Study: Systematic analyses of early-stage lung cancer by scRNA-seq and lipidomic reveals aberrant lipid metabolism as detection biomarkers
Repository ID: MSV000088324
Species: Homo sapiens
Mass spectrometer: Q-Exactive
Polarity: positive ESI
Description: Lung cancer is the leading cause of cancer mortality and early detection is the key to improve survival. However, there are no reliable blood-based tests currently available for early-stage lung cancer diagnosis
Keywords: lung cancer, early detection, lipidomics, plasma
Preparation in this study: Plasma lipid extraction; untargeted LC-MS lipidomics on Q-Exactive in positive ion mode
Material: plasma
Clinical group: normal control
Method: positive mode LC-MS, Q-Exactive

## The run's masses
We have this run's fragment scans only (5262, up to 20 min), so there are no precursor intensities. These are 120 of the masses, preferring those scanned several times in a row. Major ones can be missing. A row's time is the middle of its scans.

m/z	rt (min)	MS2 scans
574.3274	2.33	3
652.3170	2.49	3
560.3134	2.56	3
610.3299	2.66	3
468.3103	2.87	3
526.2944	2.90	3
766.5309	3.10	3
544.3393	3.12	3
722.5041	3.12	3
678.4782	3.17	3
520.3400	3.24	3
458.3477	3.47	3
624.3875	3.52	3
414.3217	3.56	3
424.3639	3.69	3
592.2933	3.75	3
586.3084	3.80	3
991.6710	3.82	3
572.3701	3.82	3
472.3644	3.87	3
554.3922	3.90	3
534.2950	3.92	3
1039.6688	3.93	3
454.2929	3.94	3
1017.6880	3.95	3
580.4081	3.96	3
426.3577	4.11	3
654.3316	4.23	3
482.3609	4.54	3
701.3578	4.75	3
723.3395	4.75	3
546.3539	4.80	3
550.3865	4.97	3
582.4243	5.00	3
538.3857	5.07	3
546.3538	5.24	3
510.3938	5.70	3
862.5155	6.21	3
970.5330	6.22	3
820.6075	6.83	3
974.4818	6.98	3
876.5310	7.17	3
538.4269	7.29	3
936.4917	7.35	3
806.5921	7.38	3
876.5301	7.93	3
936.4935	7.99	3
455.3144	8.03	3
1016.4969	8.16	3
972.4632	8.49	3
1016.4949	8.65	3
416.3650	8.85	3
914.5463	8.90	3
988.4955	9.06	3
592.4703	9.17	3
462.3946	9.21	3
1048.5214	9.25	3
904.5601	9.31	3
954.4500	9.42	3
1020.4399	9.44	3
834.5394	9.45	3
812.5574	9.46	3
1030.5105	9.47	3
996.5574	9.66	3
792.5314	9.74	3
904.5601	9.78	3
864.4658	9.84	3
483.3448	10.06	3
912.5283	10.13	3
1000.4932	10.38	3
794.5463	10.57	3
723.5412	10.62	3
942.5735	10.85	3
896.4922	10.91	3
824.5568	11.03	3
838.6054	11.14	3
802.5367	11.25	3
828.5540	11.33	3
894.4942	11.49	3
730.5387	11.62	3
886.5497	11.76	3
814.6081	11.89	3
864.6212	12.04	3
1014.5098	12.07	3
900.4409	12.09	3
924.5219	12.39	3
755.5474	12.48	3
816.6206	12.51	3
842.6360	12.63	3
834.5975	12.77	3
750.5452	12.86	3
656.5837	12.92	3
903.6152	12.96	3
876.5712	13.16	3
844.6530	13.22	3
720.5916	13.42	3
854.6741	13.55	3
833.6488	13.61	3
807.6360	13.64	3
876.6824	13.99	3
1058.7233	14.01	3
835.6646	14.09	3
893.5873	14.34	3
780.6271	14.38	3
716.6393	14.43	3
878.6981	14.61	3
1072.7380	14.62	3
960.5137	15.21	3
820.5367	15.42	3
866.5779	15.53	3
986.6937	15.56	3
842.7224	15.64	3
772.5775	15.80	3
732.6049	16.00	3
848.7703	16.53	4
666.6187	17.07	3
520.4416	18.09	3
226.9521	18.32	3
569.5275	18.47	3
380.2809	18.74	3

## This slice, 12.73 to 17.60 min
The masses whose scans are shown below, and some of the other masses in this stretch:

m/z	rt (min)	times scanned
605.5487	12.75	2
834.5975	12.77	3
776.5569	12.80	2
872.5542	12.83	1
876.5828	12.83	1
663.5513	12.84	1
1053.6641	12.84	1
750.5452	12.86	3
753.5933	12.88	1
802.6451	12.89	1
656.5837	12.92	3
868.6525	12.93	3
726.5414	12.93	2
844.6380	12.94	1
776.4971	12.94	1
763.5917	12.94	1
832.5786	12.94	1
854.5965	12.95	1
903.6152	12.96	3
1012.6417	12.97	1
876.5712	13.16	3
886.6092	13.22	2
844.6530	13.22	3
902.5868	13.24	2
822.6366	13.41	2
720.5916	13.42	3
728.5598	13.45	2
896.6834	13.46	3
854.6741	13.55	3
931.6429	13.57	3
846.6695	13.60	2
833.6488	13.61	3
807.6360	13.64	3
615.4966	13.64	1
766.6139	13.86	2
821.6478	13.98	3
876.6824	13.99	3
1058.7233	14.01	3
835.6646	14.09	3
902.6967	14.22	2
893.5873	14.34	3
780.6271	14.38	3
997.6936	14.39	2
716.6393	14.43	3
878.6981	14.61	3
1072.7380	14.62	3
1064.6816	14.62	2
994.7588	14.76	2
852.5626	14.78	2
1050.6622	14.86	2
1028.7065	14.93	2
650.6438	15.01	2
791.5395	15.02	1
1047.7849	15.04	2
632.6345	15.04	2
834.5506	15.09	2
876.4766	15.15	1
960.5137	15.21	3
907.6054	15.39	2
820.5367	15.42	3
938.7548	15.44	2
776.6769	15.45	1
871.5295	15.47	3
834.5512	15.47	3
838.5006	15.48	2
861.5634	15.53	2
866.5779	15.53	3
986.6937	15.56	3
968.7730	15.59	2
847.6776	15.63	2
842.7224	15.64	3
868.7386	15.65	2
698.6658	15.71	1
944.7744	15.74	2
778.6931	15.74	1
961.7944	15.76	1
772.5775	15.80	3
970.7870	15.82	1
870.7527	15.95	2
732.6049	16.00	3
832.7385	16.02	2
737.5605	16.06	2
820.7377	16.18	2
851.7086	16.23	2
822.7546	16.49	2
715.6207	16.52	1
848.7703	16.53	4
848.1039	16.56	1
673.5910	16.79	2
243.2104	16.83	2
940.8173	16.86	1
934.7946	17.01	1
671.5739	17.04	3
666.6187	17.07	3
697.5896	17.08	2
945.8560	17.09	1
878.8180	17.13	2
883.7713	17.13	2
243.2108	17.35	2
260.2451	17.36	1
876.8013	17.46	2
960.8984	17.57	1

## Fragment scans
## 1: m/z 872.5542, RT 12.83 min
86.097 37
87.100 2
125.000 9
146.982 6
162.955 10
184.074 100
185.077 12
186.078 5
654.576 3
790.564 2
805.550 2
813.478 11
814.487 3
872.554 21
Probably PC 40:6, C48H84NO8P, as [M+K]+. Another ion of the same compound would help confirm this.
Fragment ions: 86.097 C5H12N+; 162.955 C2H5KO4P+; 872.554 precursor

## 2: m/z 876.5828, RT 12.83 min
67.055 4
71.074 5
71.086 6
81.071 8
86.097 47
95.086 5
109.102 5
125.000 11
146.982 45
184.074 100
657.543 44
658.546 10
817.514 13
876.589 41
Precursor loses C3H9N to 817.514. Low-mass fragments fit 95.086 C7H11+, 86.097 C5H12N+, 81.071 C6H9+, 71.086 C5H11+.

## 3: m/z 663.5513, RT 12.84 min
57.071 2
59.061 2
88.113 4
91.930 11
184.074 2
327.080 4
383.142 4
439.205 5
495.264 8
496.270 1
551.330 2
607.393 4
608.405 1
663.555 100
Low-mass fragments fit 88.113 C5H14N+, 59.061 C2H7N2+, 57.071 C4H9+.

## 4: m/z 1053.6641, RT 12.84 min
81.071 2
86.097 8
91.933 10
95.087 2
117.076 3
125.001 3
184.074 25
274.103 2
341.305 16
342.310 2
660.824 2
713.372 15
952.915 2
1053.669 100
Low-mass fragments fit 95.087 C7H11+, 86.097 C5H12N+, 81.071 C6H9+.

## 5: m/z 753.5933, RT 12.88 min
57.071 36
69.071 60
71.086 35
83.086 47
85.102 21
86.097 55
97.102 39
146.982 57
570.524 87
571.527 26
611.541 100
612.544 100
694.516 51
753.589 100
Likely formula C41H83N2O6P ([M+Na]+, ion C41H83N2NaO6P+).
Fragment ions: 57.071 C4H9+; 69.071 C5H9+; 71.086 C5H11+; 83.086 C6H11+; 85.102 C6H13+; 86.097 C5H12N+; 97.102 C7H13+; 694.516 C38H74NNaO6P+ loss of C3H9N; 753.589 precursor

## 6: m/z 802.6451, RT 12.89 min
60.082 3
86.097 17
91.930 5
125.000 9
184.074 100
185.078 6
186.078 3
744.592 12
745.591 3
Tentatively the lipid SM 39:3;O3 (C44H85N2O7P, [M+NH4]+).
Fragment ions: 86.097 C5H12N+; 744.592 C42H83NO7P+ loss of C2H6N2

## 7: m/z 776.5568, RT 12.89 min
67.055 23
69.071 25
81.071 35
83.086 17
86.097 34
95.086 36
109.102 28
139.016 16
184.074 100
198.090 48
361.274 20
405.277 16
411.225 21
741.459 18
Ion formula probably C45H79NO7P+. Likely class: Glycerophospholipids. This scan alone may not settle the call.
Fragment ions: 67.055 C5H7+; 69.071 C5H9+; 81.071 C6H9+; 83.086 C6H11+; 86.097 C5H12N+; 95.086 C7H11+; 109.102 C8H13+; 139.016 C3H8O4P+; 198.090 C6H17NO4P+; 361.274 C23H37O3+

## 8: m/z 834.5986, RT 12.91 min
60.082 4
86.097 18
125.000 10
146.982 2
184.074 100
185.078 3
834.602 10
Elutes with scan 1, and the two masses fit one molecule, C48H84NO8P, as [M+K]+ there and [M+H]+ here. Lipid PC 40:6 (C48H84NO8P, [M+H]+); chains and positions are not fixed.
Fragment ions: 86.097 C5H12N+; 125.000 C2H6O4P+; 834.602 precursor

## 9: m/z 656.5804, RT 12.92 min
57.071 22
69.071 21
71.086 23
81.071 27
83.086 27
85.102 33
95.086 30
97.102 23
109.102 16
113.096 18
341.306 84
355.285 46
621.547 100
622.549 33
Ion formula probably C39H78NO6+.
Fragment ions: 57.071 C4H9+; 69.071 C5H9+; 71.086 C5H11+; 81.071 C6H9+; 83.086 C6H11+; 85.102 C6H13+; 95.086 C7H11+; 97.102 C7H13+; 109.102 C8H13+; 113.096 C7H13O+; 341.306 C21H41O3+; 355.285 C21H39O4+; 621.547 C39H73O5+ loss of H2O + NH3

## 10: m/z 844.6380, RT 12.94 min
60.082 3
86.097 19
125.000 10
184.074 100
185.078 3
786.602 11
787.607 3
Ion formula probably C47H91NO9P+. Likely class: Glycerophospholipids.
Fragment ions: 86.097 C5H12N+; 125.000 C2H6O4P+; 786.602 C44H85NO8P+ loss of C3H6O

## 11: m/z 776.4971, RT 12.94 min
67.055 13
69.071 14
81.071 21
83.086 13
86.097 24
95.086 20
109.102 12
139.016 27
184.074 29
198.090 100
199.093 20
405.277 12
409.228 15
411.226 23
Low-mass fragments fit 109.102 C8H13+, 95.086 C7H11+, 86.097 C5H12N+, 83.086 C6H11+, 81.071 C6H9+, 69.071 C5H9+, 67.055 C5H7+.

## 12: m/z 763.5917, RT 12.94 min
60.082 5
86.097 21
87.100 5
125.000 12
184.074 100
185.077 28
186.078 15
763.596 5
Ion formula probably C41H84N2O8P+.
Fragment ions: 60.082 C3H10N+; 86.097 C5H12N+; 763.596 precursor

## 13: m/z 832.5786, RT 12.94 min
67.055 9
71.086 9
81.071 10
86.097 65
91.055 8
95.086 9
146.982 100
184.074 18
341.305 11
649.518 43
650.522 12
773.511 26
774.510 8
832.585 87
Ion formula probably C46H84NNaO8P+. Likely class: Glycerophospholipids.
Fragment ions: 67.055 C5H7+; 71.086 C5H11+; 81.071 C6H9+; 86.097 C5H12N+; 91.055 C7H7+; 95.086 C7H11+; 146.982 C2H5NaO4P+; 341.305 C21H41O3+; 773.511 C43H75NaO8P+ loss of C3H9N; 774.510 C42H74NNaO8P+ loss of C4H10; 832.585 precursor

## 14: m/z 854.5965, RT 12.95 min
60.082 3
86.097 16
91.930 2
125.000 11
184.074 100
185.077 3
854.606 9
Ion formula probably C45H86NNaO10P+. Another ion of the same compound would help confirm this.
Fragment ions: 86.097 C5H12N+

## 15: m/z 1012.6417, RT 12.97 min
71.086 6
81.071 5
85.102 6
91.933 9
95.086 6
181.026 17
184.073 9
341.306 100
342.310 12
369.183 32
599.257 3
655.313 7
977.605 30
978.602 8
Precursor loses H2O + NH3 to 977.605. Low-mass fragments fit 85.102 C6H13+, 81.071 C6H9+, 71.086 C5H11+.

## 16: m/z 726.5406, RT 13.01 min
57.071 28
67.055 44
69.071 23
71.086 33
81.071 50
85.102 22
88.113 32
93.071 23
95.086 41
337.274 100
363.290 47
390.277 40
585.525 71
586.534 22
Tentatively the lipid PE O-36:4 (C41H76NO7P, [M+H]+).
Fragment ions: 57.071 C4H9+; 67.055 C5H7+; 69.071 C5H9+; 71.086 C5H11+; 81.071 C6H9+; 85.102 C6H13+; 88.113 C5H14N+; 93.071 C7H9+; 95.086 C7H11+; 337.274 C21H37O3+; 363.290 C23H39O3+; 390.277 C20H41NO4P+; 585.525 C39H69O3+ loss of C2H8NO4P; 586.534 C35H73NO3P+ loss of C6H4O4

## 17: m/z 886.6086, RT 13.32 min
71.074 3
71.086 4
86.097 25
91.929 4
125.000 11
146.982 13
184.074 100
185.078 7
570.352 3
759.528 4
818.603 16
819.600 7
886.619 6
Tentatively the lipid PC O-42:6 (C50H90NO7P, [M+K]+). Another ion of the same compound would help confirm this.
Fragment ions: 86.097 C5H12N+; 886.619 precursor

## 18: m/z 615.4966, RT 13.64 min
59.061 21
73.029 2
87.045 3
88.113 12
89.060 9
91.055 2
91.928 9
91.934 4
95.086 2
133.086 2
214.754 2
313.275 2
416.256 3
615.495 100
Ion formula probably C37H68NaO5+.

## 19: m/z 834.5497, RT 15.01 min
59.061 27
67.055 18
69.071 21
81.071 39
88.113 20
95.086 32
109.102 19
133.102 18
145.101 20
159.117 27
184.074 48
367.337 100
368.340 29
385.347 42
Low-mass fragments fit 95.086 C7H11+, 88.113 C5H14N+, 81.071 C6H9+, 69.071 C5H9+, 67.055 C5H7+, 59.061 C2H7N2+.

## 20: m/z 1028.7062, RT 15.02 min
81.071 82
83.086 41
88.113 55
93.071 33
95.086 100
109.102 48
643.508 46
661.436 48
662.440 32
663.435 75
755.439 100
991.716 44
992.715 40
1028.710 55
Ion formula probably C65H99KNO6+. Another ion of the same compound would help confirm this.
Fragment ions: 81.071 C6H9+; 83.086 C6H11+; 88.113 C5H14N+; 93.071 C7H9+; 95.086 C7H11+; 109.102 C8H13+; 663.435 C47H60K+; 1028.710 precursor

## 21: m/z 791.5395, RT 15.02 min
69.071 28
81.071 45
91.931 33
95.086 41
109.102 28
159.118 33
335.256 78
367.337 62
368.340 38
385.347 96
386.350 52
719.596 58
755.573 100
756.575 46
Low-mass fragments fit 95.086 C7H11+, 81.071 C6H9+, 69.071 C5H9+.

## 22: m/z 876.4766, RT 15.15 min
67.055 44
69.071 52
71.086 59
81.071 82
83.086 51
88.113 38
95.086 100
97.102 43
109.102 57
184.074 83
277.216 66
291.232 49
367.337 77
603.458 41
Low-mass fragments fit 109.102 C8H13+, 97.102 C7H13+, 95.086 C7H11+, 88.113 C5H14N+, 83.086 C6H11+, 81.071 C6H9+, 71.086 C5H11+, 69.071 C5H9+, 67.055 C5H7+.

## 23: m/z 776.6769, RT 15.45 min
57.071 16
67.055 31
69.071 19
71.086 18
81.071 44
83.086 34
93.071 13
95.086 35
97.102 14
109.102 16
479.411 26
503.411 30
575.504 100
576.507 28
Ion formula probably C48H90NO6+.
Fragment ions: 57.071 C4H9+; 67.055 C5H7+; 69.071 C5H9+; 71.086 C5H11+; 81.071 C6H9+; 83.086 C6H11+; 93.071 C7H9+; 95.086 C7H11+; 97.102 C7H13+; 109.102 C8H13+; 479.411 C30H55O4+; 503.411 C32H55O4+; 575.504 C37H67O4+

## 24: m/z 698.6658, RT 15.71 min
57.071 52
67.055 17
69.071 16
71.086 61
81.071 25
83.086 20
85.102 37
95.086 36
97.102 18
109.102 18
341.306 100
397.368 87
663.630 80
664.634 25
Composition C43H88NO5+; not identified further. Likely class: Glycerolipids.
Fragment ions: 57.071 C4H9+; 67.055 C5H7+; 69.071 C5H9+; 71.086 C5H11+; 81.071 C6H9+; 83.086 C6H11+; 85.102 C6H13+; 95.086 C7H11+; 97.102 C7H13+; 109.102 C8H13+; 341.306 C21H41O3+; 397.368 C25H49O3+; 663.630 C43H83O4+ loss of H2O + NH3

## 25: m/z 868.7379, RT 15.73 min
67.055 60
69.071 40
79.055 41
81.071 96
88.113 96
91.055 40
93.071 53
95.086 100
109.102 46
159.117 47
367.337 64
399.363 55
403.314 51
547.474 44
Composition C55H98NO6+; not identified further. Likely class: Glycerolipids.
Fragment ions: 67.055 C5H7+; 69.071 C5H9+; 79.055 C6H7+; 81.071 C6H9+; 91.055 C7H7+; 93.071 C7H9+; 95.086 C7H11+; 109.102 C8H13+; 159.117 C12H15+; 367.337 C27H43+; 399.363 C28H47O+; 547.474 C35H63O4+

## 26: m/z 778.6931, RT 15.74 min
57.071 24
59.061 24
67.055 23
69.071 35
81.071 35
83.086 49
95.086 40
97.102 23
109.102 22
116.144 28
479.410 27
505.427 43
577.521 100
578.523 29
Composition C48H92NO6+; not identified further. Likely class: Glycerolipids.
Fragment ions: 57.071 C4H9+; 67.055 C5H7+; 69.071 C5H9+; 81.071 C6H9+; 83.086 C6H11+; 95.086 C7H11+; 97.102 C7H13+; 109.102 C8H13+; 479.410 C30H55O4+; 505.427 C32H57O4+; 577.521 C37H69O4+

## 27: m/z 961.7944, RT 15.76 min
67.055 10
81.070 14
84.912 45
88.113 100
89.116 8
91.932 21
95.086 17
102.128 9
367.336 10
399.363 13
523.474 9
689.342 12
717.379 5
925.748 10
Composition C61H105N2O6+; not identified further. Another ion of the same compound would help confirm this.
Fragment ions: 67.055 C5H7+; 81.070 C6H9+; 88.113 C5H14N+; 95.086 C7H11+; 102.128 C6H16N+

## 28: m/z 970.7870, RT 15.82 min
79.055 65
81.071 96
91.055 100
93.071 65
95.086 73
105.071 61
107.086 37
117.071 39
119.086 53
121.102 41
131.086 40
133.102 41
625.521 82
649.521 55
Composition C63H104NO6+; not identified further. Likely class: Glycerolipids.
Fragment ions: 79.055 C6H7+; 81.071 C6H9+; 91.055 C7H7+; 93.071 C7H9+; 95.086 C7H11+; 105.071 C8H9+; 107.086 C8H11+; 117.071 C9H9+; 119.086 C9H11+; 121.102 C9H13+; 131.086 C10H11+; 133.102 C10H13+; 625.521 C41H69O4+; 649.521 C43H69O4+

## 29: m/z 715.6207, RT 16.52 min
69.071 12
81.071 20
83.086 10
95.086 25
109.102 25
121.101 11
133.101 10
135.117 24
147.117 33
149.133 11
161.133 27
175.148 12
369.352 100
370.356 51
Tentatively the lipid CE 22:6 (C49H76O2, [M+NH4]+). The selected precursor is its M+1 isotope peak.

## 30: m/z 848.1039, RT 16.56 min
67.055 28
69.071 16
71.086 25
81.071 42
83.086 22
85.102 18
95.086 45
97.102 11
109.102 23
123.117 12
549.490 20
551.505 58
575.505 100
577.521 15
Low-mass fragments fit 109.102 C8H13+, 97.102 C7H13+, 95.086 C7H11+, 85.102 C6H13+, 83.086 C6H11+, 81.071 C6H9+, 71.086 C5H11+, 69.071 C5H9+, 67.055 C5H7+.

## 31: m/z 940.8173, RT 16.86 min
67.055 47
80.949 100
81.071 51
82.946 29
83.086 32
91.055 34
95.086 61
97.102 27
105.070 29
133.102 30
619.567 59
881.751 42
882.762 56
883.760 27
Precursor loses C3H9N to 881.751. Low-mass fragments fit 97.102 C7H13+, 95.086 C7H11+, 91.055 C7H7+, 83.086 C6H11+, 81.071 C6H9+, 67.055 C5H7+. Often a marker: 91.055 (benzyl or tropylium); isomers are possible.

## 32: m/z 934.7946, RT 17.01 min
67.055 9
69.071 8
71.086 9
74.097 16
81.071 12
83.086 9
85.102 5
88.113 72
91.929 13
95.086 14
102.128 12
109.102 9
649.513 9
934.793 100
Ion formula probably C59H106NaO6+. The selected precursor is its M+1 isotope peak.

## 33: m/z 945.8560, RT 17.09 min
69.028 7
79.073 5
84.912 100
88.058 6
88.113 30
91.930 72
Ion formula probably C59H113N2O6+. Another ion of the same compound would help confirm this. Much of the strong signal is not assigned to this ion.

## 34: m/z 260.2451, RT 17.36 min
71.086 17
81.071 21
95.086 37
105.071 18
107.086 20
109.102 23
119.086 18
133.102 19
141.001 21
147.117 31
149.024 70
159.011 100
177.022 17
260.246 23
No confident match or formula.

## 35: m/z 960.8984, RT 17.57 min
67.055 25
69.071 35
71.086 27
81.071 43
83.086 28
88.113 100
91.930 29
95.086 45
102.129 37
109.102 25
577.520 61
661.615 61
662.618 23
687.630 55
Composition C61H118NO6+; not identified further. Likely class: Glycerolipids. This scan alone may not settle the call.
Fragment ions: 67.055 C5H7+; 69.071 C5H9+; 71.086 C5H11+; 81.071 C6H9+; 83.086 C6H11+; 95.086 C7H11+; 109.102 C8H13+; 577.520 C37H69O4+; 661.615 C43H81O4+; 687.630 C45H83O4+

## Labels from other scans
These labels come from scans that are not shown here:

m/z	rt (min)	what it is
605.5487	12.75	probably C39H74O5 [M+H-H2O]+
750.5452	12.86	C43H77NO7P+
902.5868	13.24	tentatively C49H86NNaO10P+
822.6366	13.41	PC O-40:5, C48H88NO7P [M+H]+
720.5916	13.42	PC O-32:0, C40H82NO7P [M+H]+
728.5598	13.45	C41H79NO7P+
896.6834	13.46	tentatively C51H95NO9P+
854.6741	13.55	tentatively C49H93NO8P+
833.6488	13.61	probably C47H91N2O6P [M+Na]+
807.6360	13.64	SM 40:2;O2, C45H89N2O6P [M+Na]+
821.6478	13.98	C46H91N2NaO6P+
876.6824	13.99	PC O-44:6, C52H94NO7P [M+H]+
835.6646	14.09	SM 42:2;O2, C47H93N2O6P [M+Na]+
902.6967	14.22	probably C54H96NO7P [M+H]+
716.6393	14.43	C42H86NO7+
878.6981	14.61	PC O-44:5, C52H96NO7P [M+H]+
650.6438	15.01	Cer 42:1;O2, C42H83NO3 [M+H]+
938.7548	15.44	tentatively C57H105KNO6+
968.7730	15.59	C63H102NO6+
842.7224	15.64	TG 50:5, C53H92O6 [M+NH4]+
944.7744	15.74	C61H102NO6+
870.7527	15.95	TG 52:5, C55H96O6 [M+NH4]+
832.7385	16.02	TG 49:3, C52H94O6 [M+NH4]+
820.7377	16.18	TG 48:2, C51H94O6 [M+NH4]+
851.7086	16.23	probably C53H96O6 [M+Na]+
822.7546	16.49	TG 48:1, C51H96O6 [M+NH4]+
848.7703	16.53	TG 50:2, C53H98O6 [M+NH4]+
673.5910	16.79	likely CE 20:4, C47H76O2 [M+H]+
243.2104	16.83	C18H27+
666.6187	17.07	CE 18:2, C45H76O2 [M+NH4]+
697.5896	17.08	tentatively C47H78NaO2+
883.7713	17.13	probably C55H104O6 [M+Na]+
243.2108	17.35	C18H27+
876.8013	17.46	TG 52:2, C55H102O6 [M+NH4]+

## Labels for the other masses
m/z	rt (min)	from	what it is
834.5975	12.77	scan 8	PC 40:6, C48H84NO8P [M+H]+
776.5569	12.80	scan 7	tentatively C45H79NO7P+
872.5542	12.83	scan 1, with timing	probably [M+K]+ of the molecule that gives 834.5975 (PC 40:6)
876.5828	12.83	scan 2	not assigned
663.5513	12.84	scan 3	not assigned
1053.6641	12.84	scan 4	not assigned
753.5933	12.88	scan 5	probably C41H83N2O6P [M+Na]+
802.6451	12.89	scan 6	tentatively SM 39:3;O3, C44H85N2O7P [M+NH4]+
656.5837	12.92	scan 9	tentatively C39H78NO6+
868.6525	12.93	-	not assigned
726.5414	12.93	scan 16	tentatively PE O-36:4, C41H76NO7P [M+H]+
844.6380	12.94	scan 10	tentatively C47H91NO9P+
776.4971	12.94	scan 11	not assigned
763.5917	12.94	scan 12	tentatively C41H84N2O8P+
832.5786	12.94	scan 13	tentatively C46H84NNaO8P+
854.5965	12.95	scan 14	tentatively C45H86NNaO10P+
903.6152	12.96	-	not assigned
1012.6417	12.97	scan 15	not assigned
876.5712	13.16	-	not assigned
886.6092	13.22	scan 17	tentatively PC O-42:6, C50H90NO7P [M+K]+
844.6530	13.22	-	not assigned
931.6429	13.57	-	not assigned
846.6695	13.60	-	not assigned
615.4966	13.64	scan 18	tentatively C37H68NaO5+
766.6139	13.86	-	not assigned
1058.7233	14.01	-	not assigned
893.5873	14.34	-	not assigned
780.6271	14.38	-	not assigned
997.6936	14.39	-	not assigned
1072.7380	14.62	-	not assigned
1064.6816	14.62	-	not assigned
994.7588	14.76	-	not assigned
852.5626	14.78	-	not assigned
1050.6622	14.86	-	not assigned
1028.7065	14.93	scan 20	tentatively C65H99KNO6+
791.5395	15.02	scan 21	not assigned
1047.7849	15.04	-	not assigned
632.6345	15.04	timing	probably [M+H-H2O]+ of the molecule that gives 650.6438 (Cer 42:1;O2)
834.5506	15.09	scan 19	not assigned
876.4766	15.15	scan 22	not assigned
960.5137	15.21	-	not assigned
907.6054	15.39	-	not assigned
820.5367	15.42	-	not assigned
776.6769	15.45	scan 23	tentatively C48H90NO6+
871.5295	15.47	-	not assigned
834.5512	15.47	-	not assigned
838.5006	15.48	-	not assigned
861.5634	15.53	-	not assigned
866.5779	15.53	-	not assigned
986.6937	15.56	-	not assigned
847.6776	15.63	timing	probably [M+Na]+ of the molecule that gives 842.7224 (TG 50:5)
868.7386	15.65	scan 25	C55H98NO6+
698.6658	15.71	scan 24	C43H88NO5+
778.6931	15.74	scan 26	C48H92NO6+
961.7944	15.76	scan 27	probably C61H105N2O6+
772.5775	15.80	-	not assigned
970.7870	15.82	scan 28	C63H104NO6+
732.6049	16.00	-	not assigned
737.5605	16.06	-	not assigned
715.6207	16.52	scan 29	perhaps an isotope peak of C49H80NO2+
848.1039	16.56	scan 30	not assigned
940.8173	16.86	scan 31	not assigned
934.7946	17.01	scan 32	perhaps an isotope peak of C59H106NaO6+
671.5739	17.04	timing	probably [M+Na]+ of the molecule that gives 666.6187 (CE 18:2)
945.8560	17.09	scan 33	tentatively C59H113N2O6+ (the spectrum may be mixed)
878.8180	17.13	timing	probably [M+NH4]+ of the molecule that gives 883.7713 (C55H104O6)
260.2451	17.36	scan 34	not assigned
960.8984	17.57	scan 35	probably C61H118NO6+

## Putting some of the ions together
- At 12.77 min, 2 masses probably come from one molecule, PC 40:6 (C48H84NO8P): 834.5975 [M+H]+ and 872.5542 [M+K]+.
- At 15.01 min, 2 masses probably come from one molecule, Cer 42:1;O2 (C42H83NO3): 650.6438 [M+H]+ and 632.6345 [M+H-H2O]+.
- At 15.64 min, 2 masses probably come from one molecule, TG 50:5 (C53H92O6): 842.7224 [M+NH4]+ and 847.6776 [M+Na]+.
- At 17.07 min, 2 masses probably come from one molecule, CE 18:2 (C45H76O2): 666.6187 [M+NH4]+ and 671.5739 [M+Na]+.
- At 17.13 min, 2 masses probably come from one molecule, C55H104O6: 883.7713 [M+Na]+ and 878.8180 [M+NH4]+.